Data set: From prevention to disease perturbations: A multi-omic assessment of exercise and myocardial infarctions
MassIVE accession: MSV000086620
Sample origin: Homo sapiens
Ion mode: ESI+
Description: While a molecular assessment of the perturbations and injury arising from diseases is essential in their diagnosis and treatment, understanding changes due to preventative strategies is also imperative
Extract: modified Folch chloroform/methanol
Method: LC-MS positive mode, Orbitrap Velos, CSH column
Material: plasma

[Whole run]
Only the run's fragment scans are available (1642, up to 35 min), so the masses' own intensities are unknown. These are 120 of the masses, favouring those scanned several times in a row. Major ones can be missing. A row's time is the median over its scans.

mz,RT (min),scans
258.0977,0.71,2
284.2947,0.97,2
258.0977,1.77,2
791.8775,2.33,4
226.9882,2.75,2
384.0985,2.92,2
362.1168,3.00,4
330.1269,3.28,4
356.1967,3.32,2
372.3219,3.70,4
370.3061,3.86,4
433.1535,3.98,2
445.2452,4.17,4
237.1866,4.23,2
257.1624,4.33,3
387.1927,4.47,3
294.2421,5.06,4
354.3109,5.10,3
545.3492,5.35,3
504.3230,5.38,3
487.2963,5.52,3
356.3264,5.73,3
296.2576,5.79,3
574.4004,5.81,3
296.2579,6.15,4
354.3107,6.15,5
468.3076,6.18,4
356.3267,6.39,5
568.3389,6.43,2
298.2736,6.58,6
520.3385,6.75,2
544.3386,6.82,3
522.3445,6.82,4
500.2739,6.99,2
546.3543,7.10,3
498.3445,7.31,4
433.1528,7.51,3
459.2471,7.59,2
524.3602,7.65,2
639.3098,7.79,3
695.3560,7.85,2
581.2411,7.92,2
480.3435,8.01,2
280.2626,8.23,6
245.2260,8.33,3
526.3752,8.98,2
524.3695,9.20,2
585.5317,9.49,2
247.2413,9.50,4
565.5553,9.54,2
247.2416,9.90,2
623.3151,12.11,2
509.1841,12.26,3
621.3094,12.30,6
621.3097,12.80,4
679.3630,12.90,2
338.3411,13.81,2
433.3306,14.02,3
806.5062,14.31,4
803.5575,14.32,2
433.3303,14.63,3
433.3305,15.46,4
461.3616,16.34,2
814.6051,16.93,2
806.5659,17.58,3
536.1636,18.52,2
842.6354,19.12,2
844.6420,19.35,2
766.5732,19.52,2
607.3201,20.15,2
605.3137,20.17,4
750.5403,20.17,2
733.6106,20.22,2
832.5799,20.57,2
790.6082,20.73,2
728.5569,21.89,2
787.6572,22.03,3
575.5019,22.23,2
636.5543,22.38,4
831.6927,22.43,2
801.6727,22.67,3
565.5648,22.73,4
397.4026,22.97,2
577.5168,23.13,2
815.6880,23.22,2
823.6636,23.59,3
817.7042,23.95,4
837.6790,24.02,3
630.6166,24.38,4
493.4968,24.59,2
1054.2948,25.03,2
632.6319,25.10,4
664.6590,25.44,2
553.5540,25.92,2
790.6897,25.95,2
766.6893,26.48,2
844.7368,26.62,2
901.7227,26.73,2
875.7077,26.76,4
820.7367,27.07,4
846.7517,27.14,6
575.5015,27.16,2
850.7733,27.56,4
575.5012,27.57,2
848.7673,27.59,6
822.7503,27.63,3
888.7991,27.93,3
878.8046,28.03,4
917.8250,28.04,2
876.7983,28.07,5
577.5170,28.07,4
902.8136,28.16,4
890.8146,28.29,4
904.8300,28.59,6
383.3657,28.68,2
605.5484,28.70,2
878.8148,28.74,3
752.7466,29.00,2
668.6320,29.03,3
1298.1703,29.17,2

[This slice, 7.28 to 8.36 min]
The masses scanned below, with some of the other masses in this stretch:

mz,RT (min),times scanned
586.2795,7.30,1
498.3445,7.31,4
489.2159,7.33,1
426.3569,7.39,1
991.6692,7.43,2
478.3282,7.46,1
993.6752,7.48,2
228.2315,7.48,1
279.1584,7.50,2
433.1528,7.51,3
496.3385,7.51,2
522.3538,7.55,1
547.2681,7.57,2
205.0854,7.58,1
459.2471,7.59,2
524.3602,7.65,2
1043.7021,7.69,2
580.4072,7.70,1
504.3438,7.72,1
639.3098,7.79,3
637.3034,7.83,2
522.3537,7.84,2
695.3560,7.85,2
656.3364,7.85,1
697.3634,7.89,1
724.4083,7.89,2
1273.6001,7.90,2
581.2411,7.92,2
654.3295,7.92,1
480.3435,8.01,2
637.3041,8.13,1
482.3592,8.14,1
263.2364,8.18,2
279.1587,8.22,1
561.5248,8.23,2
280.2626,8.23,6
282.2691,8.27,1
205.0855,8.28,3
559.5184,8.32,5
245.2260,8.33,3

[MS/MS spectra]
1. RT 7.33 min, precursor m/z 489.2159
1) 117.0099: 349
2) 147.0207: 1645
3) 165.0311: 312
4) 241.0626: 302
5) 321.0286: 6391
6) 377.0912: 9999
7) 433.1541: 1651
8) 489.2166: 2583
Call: Precursor loses C4H8 to 433.1541. Ranked ion formulas (unconfirmed): C23H39O7P2+, score 0.30.

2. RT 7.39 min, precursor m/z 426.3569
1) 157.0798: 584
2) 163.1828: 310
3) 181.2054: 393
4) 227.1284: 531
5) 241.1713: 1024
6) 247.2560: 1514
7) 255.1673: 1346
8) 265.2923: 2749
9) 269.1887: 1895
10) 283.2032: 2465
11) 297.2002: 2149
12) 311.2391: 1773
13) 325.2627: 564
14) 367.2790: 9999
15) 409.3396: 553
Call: Best ion formula, uncertain: C25H48NO4+.

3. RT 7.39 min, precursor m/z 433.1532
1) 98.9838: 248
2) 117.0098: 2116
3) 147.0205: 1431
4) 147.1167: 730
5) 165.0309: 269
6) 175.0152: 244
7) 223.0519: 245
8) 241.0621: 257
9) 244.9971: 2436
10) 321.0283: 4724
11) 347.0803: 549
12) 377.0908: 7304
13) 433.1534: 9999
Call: Best ion formula, uncertain: C19H31O7P2+.
Structure candidates for C19H30O7P2 [M+H]+, most likely first:
CC(C)(C)c1ccc(OP2(=O)OCC3(COP(=O)(O)C3)CO2)c(C(C)(C)C)c1 (in silico) 0.16
other 0.84
Peak assignments:
m/z 147.0205 C5H8O3P+
m/z 147.1167 C11H15+
m/z 244.9971 C5H11O7P2+
m/z 321.0283 C11H15O7P2+
m/z 347.0803 C14H21O6P2+ loss of C5H10O
m/z 377.0908 C15H23O7P2+ loss of C4H8
m/z 433.1534 precursor

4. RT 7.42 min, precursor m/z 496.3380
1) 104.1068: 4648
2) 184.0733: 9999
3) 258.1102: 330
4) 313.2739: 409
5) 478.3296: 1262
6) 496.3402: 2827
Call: Fragments are those of a lysophosphatidylcholine. Mass fits LPC 16:0, C24H50NO7P, as [M+H]+.
Peak assignments:
m/z 104.1068 C5H14NO+
m/z 184.0733 C5H15NO4P+
m/z 313.2739 C19H37O3+
m/z 478.3296 C24H49NO6P+ loss of H2O
m/z 496.3402 precursor

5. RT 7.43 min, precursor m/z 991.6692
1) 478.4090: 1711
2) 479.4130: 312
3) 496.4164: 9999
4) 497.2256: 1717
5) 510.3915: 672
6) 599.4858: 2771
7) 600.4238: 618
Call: Comes out with scan 4, and the two masses fit one molecule, C24H50NO7P, as [M+H]+ there and [2M+H]+ here. So this ion is probably C48H101N2O14P2+.
Peak assignments:
m/z 478.4090 C26H56NO6+
m/z 599.4858 C35H67O7+
m/z 600.4238 C29H63NO9P+

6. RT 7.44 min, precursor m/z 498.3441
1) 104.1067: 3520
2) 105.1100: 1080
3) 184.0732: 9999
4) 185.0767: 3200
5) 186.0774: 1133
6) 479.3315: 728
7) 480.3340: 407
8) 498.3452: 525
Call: Best ion formula, uncertain: C24H51NO7P+. The selected precursor is its M+2 isotope peak.

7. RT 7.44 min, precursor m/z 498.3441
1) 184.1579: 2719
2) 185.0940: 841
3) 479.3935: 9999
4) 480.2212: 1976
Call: Best ion formula, uncertain: C24H51NO7P+. The selected precursor is its M+2 isotope peak.

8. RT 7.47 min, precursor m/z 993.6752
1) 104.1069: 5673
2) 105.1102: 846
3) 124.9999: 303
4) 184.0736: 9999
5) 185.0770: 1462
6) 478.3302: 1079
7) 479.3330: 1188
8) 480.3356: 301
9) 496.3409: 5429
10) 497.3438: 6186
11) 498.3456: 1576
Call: Best ion formula, uncertain: C48H101N2O14P2+. The selected precursor is its M+2 isotope peak.

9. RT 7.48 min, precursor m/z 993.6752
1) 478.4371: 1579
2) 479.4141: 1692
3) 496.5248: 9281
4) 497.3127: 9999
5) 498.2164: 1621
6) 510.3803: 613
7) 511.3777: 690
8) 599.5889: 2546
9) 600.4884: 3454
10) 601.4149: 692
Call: Best ion formula, uncertain: C48H101N2O14P2+. The selected precursor is its M+2 isotope peak.

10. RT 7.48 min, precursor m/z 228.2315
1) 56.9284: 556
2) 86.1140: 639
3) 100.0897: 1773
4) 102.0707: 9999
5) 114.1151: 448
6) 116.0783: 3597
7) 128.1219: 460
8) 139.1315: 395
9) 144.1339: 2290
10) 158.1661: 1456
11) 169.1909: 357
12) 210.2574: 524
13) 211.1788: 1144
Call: Best ion formula, uncertain: C14H30NO+. This scan alone may not settle the call.

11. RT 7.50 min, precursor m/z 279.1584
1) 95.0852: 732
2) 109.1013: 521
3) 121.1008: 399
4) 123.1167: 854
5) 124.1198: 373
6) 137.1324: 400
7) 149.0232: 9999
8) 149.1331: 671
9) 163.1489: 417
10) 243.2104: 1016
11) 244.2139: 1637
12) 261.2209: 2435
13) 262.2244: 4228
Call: [M+H]+ of C16H22O4; a weak lead is Dibutyl phthalate, CCCCOC(=O)c1ccccc1C(=O)OCCCC or something close to it. This scan alone may not settle the call.
Peak assignments:
m/z 95.0852 C7H11+
m/z 109.1013 C8H13+
m/z 123.1167 C9H15+
m/z 149.0232 C8H5O3+
m/z 149.1331 C11H17+
m/z 163.1489 C12H19+

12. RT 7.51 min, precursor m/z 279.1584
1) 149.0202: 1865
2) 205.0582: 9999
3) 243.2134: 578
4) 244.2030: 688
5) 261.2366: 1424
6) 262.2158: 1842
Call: Composition C16H23O4+; not identified further. This scan alone may not settle the call. Much of the strong signal is not assigned to this ion.

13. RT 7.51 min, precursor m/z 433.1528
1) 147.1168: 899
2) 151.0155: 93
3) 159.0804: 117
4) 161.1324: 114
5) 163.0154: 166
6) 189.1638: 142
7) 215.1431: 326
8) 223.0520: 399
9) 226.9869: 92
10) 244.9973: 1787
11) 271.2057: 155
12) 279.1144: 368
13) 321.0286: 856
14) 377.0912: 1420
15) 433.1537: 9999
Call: Precursor loses C4H8 to 377.0912. Small ions: 161.1324 C12H17+, 147.1168 C11H15+. Ranked ion formulas (unconfirmed): C19H31O7P2+, score 0.41; C24H27NaO4P+, score 0.11.

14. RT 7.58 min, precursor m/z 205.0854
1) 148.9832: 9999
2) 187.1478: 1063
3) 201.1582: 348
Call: Best ion formula, uncertain: C12H13O3+. Much of the strong signal is not assigned to this ion.

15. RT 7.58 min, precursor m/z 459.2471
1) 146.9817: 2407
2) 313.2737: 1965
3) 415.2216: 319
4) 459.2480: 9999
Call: [M+Na]+ of C21H41O7P; a weak lead is C=COP(=O)(O)OCC(O)COC(=O)CCCCCCCCCCCCCCC or something close to it. Class: Glycerophospholipids.
Structure candidates for C21H41O7P [M+Na]+, most likely first:
C=COP(=O)(O)OCC(O)COC(=O)CCCCCCCCCCCCCCC 0.25
CCCCCCCCCCCCCCCC(=O)OCC(O)COP1(=O)OCCO1 (in silico) 0.10
other 0.65
Peak assignments:
m/z 146.9817 C2H5NaO4P+
m/z 313.2737 C19H37O3+
m/z 415.2216 C19H37NaO6P+ loss of C2H4O
m/z 459.2480 precursor

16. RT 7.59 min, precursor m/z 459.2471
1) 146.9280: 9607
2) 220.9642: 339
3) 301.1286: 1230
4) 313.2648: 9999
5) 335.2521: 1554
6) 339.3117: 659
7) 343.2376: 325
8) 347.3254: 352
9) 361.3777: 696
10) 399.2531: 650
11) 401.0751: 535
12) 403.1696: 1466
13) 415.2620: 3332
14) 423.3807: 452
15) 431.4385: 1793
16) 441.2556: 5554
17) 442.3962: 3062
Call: Best ion formula, uncertain: C21H41NaO7P+. This scan alone may not settle the call.

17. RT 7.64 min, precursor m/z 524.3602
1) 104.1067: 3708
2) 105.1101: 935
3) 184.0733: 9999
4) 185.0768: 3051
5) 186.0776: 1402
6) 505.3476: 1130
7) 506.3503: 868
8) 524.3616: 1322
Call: Best ion formula, uncertain: C26H53NO7P+. The selected precursor is its M+2 isotope peak.

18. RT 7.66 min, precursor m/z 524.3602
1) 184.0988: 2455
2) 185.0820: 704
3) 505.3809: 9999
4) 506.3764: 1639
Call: Best ion formula, uncertain: C26H53NO7P+. The selected precursor is its M+2 isotope peak.

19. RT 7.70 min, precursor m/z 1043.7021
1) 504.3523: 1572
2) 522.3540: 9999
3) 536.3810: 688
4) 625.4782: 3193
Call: Best ion formula, uncertain: C52H105N2O14P2+. This scan alone may not settle the call. Much of the strong signal is not assigned to this ion.

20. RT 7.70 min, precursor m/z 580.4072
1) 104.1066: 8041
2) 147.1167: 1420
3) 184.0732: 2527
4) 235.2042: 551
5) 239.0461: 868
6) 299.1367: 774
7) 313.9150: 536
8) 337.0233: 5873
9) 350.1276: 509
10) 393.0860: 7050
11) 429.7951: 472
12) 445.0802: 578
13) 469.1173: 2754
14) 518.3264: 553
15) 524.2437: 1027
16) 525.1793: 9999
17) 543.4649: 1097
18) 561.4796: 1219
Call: Best ion formula, uncertain: C28H59N3O7P+. This scan alone may not settle the call. Much of the strong signal is not assigned to this ion.

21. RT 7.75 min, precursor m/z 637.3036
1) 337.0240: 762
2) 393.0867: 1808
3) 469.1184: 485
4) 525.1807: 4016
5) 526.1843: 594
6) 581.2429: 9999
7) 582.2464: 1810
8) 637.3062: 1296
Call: Best ion formula, uncertain: C33H51O8P2+.
Structure candidates for C33H50O8P2 [M+H]+, most likely first:
CC(C)(C)c1ccc(OP2(=O)OCC3(CO2)COP(=O)(Oc2ccc(C(C)(C)C)cc2C(C)(C)C)OC3)c(C(C)(C)C)c1 0.47
other 0.53
Peak assignments:
m/z 337.0240 C11H15O8P2+
m/z 393.0867 C15H23O8P2+
m/z 469.1184 C21H27O8P2+
m/z 525.1807 C25H35O8P2+
m/z 581.2429 C29H43O8P2+ loss of C4H8
m/z 637.3062 precursor

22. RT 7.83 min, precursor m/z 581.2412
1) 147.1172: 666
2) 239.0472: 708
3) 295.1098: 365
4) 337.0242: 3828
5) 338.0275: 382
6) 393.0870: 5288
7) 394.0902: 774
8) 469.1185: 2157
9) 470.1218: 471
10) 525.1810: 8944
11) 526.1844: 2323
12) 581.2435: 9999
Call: Precursor loses C4H8 to 525.1810. Small ions: 147.1172 C11H15+.

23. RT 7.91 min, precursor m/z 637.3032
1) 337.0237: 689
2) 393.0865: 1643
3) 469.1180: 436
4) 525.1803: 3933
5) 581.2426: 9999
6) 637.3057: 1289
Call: Precursor loses C4H8 to 581.2426. Ranked ion formulas (unconfirmed): C27H50NaO15+, score 0.68; C29H49O15+, score 0.28. The first would be C27H50O15 as [M+Na]+. Assuming C27H50NaO15+: assigned ions: 581.2426 C23H42NaO15+, 525.1803 C19H34NaO15+, 469.1180 C15H26NaO15+, 393.0865 C11H21O15+.

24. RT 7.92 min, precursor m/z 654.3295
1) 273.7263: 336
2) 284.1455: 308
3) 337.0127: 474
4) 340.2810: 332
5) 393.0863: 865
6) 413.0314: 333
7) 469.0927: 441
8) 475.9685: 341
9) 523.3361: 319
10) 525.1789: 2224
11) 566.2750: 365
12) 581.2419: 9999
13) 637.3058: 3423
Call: Best ion formula, uncertain: C33H54NO8P2+.
Structure candidates for C33H50O8P2 [M+NH4]+, most likely first:
CC(C)(C)c1ccc(OP2(=O)OCC3(CO2)COP(=O)(Oc2ccc(C(C)(C)C)cc2C(C)(C)C)OC3)c(C(C)(C)C)c1 0.33
other 0.67
Peak assignments:
m/z 393.0863 C15H23O8P2+
m/z 525.1789 C25H35O8P2+
m/z 581.2419 C29H43O8P2+ loss of C4H11N
m/z 637.3058 C33H51O8P2+ loss of NH3

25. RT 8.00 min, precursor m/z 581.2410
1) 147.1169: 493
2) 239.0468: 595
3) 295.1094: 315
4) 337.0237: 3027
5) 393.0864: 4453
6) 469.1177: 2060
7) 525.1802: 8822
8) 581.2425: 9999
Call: Precursor loses C4H8 to 525.1802. Small ions: 147.1169 C11H15+. Ranked ion formulas (unconfirmed): C29H43O8P2+, score 0.20; C23H42NaO15+, score 0.14.

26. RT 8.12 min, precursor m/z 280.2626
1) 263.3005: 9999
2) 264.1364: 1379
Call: Composition C18H34NO+; not identified further. This scan alone may not settle the call. Much of the strong signal is not assigned to this ion.

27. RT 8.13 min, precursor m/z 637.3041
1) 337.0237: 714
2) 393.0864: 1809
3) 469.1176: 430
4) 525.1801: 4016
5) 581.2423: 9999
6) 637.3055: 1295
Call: Precursor loses C4H8 to 581.2423. Ranked ion formulas (unconfirmed): C27H50NaO15+, score 0.30.

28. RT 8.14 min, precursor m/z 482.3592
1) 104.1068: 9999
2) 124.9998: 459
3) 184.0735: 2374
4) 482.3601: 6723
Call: Likely the lipid LPC O-16:0 (C24H52NO6P, [M+H]+).
Peak assignments:
m/z 104.1068 C5H14NO+
m/z 124.9998 C2H6O4P+
m/z 184.0735 C5H15NO4P+
m/z 482.3601 precursor

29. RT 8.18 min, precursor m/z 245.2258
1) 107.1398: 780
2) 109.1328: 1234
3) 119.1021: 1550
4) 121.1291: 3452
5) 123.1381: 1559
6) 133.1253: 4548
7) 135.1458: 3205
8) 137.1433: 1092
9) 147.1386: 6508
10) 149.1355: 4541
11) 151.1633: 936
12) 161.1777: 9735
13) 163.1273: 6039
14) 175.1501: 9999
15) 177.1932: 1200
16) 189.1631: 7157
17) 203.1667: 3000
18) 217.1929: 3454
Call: Composition C18H29+; not identified further. May be an in-source fragment. Much of the strong signal is not assigned to this ion.

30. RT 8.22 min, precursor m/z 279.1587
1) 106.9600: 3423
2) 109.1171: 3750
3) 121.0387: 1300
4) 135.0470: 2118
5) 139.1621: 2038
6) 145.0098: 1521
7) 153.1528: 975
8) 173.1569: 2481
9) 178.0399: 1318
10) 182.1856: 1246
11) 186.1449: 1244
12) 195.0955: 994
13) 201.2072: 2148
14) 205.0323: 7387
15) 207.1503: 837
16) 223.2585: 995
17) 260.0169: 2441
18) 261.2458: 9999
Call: Best ion formula, uncertain: C16H23O4+. This scan alone may not settle the call. Much of the strong signal is not assigned to this ion.

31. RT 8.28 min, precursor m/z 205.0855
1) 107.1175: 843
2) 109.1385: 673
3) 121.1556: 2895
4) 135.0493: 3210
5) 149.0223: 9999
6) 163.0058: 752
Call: Best ion formula, uncertain: C12H13O3+.
Peak assignments:
m/z 149.0223 C8H5O3+ loss of C4H8

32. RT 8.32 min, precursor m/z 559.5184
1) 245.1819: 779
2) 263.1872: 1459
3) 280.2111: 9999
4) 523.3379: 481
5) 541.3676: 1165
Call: Best ion formula, uncertain: C36H67N2O2+. This scan alone may not settle the call. Much of the strong signal is not assigned to this ion.

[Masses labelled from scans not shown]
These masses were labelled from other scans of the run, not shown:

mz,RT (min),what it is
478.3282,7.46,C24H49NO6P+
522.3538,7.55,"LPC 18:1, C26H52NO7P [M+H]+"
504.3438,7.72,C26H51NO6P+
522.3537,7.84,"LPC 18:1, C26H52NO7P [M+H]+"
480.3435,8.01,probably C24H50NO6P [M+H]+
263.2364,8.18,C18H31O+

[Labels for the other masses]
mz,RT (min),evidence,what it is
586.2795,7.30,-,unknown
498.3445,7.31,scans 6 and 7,perhaps an isotope peak of C24H51NO7P+
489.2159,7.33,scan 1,unknown
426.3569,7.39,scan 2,tentatively C25H48NO4+
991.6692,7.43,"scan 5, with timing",probably [2M+H]+ of the molecule that gives 496.3385 (LPC 16:0)
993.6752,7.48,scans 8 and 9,perhaps an isotope peak of C48H101N2O14P2+
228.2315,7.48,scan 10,tentatively C14H30NO+
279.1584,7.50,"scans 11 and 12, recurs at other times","tentatively Dibutyl phthalate or an isomer, C16H22O4 [M+H]+, usually a lab contaminant (perhaps background, or a peak's tail)"
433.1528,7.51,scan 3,tentatively C19H31O7P2+
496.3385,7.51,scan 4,"LPC 16:0, C24H50NO7P [M+H]+"
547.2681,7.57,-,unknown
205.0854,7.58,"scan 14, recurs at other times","tentatively C12H13O3+ (the spectrum may be mixed) (perhaps background, or a peak's tail)"
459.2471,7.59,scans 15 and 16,"tentatively C=COP(=O)(O)OCC(O)COC(=O)CCCCCCCCCCCCCCC or an isomer, C21H41O7P [M+Na]+"
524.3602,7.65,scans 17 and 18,perhaps an isotope peak of C26H53NO7P+
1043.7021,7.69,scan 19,tentatively C52H105N2O14P2+ (the spectrum may be mixed)
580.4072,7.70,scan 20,tentatively C28H59N3O7P+ (the spectrum may be mixed)
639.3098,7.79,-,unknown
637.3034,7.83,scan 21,tentatively C33H51O8P2+
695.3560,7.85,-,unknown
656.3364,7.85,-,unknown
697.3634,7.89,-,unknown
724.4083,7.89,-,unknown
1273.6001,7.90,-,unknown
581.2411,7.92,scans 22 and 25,unknown
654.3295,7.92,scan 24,tentatively C33H54NO8P2+
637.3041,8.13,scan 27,unknown
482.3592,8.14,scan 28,"likely LPC O-16:0, C24H52NO6P [M+H]+"
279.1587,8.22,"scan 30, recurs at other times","tentatively C16H23O4+ (the spectrum may be mixed) (perhaps background, or a peak's tail)"
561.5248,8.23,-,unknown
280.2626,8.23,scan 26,probably C18H34NO+ (the spectrum may be mixed)
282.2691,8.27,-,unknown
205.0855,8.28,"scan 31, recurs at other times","tentatively C12H13O3+ (perhaps background, or a peak's tail)"
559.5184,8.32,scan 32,tentatively C36H67N2O2+ (the spectrum may be mixed)
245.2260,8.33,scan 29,probably C18H29+ (the spectrum may be mixed)

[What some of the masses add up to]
- At 7.51 min, 2 masses probably come from one molecule, LPC 16:0 (C24H50NO7P): 496.3385 [M+H]+ and 991.6692 [2M+H]+.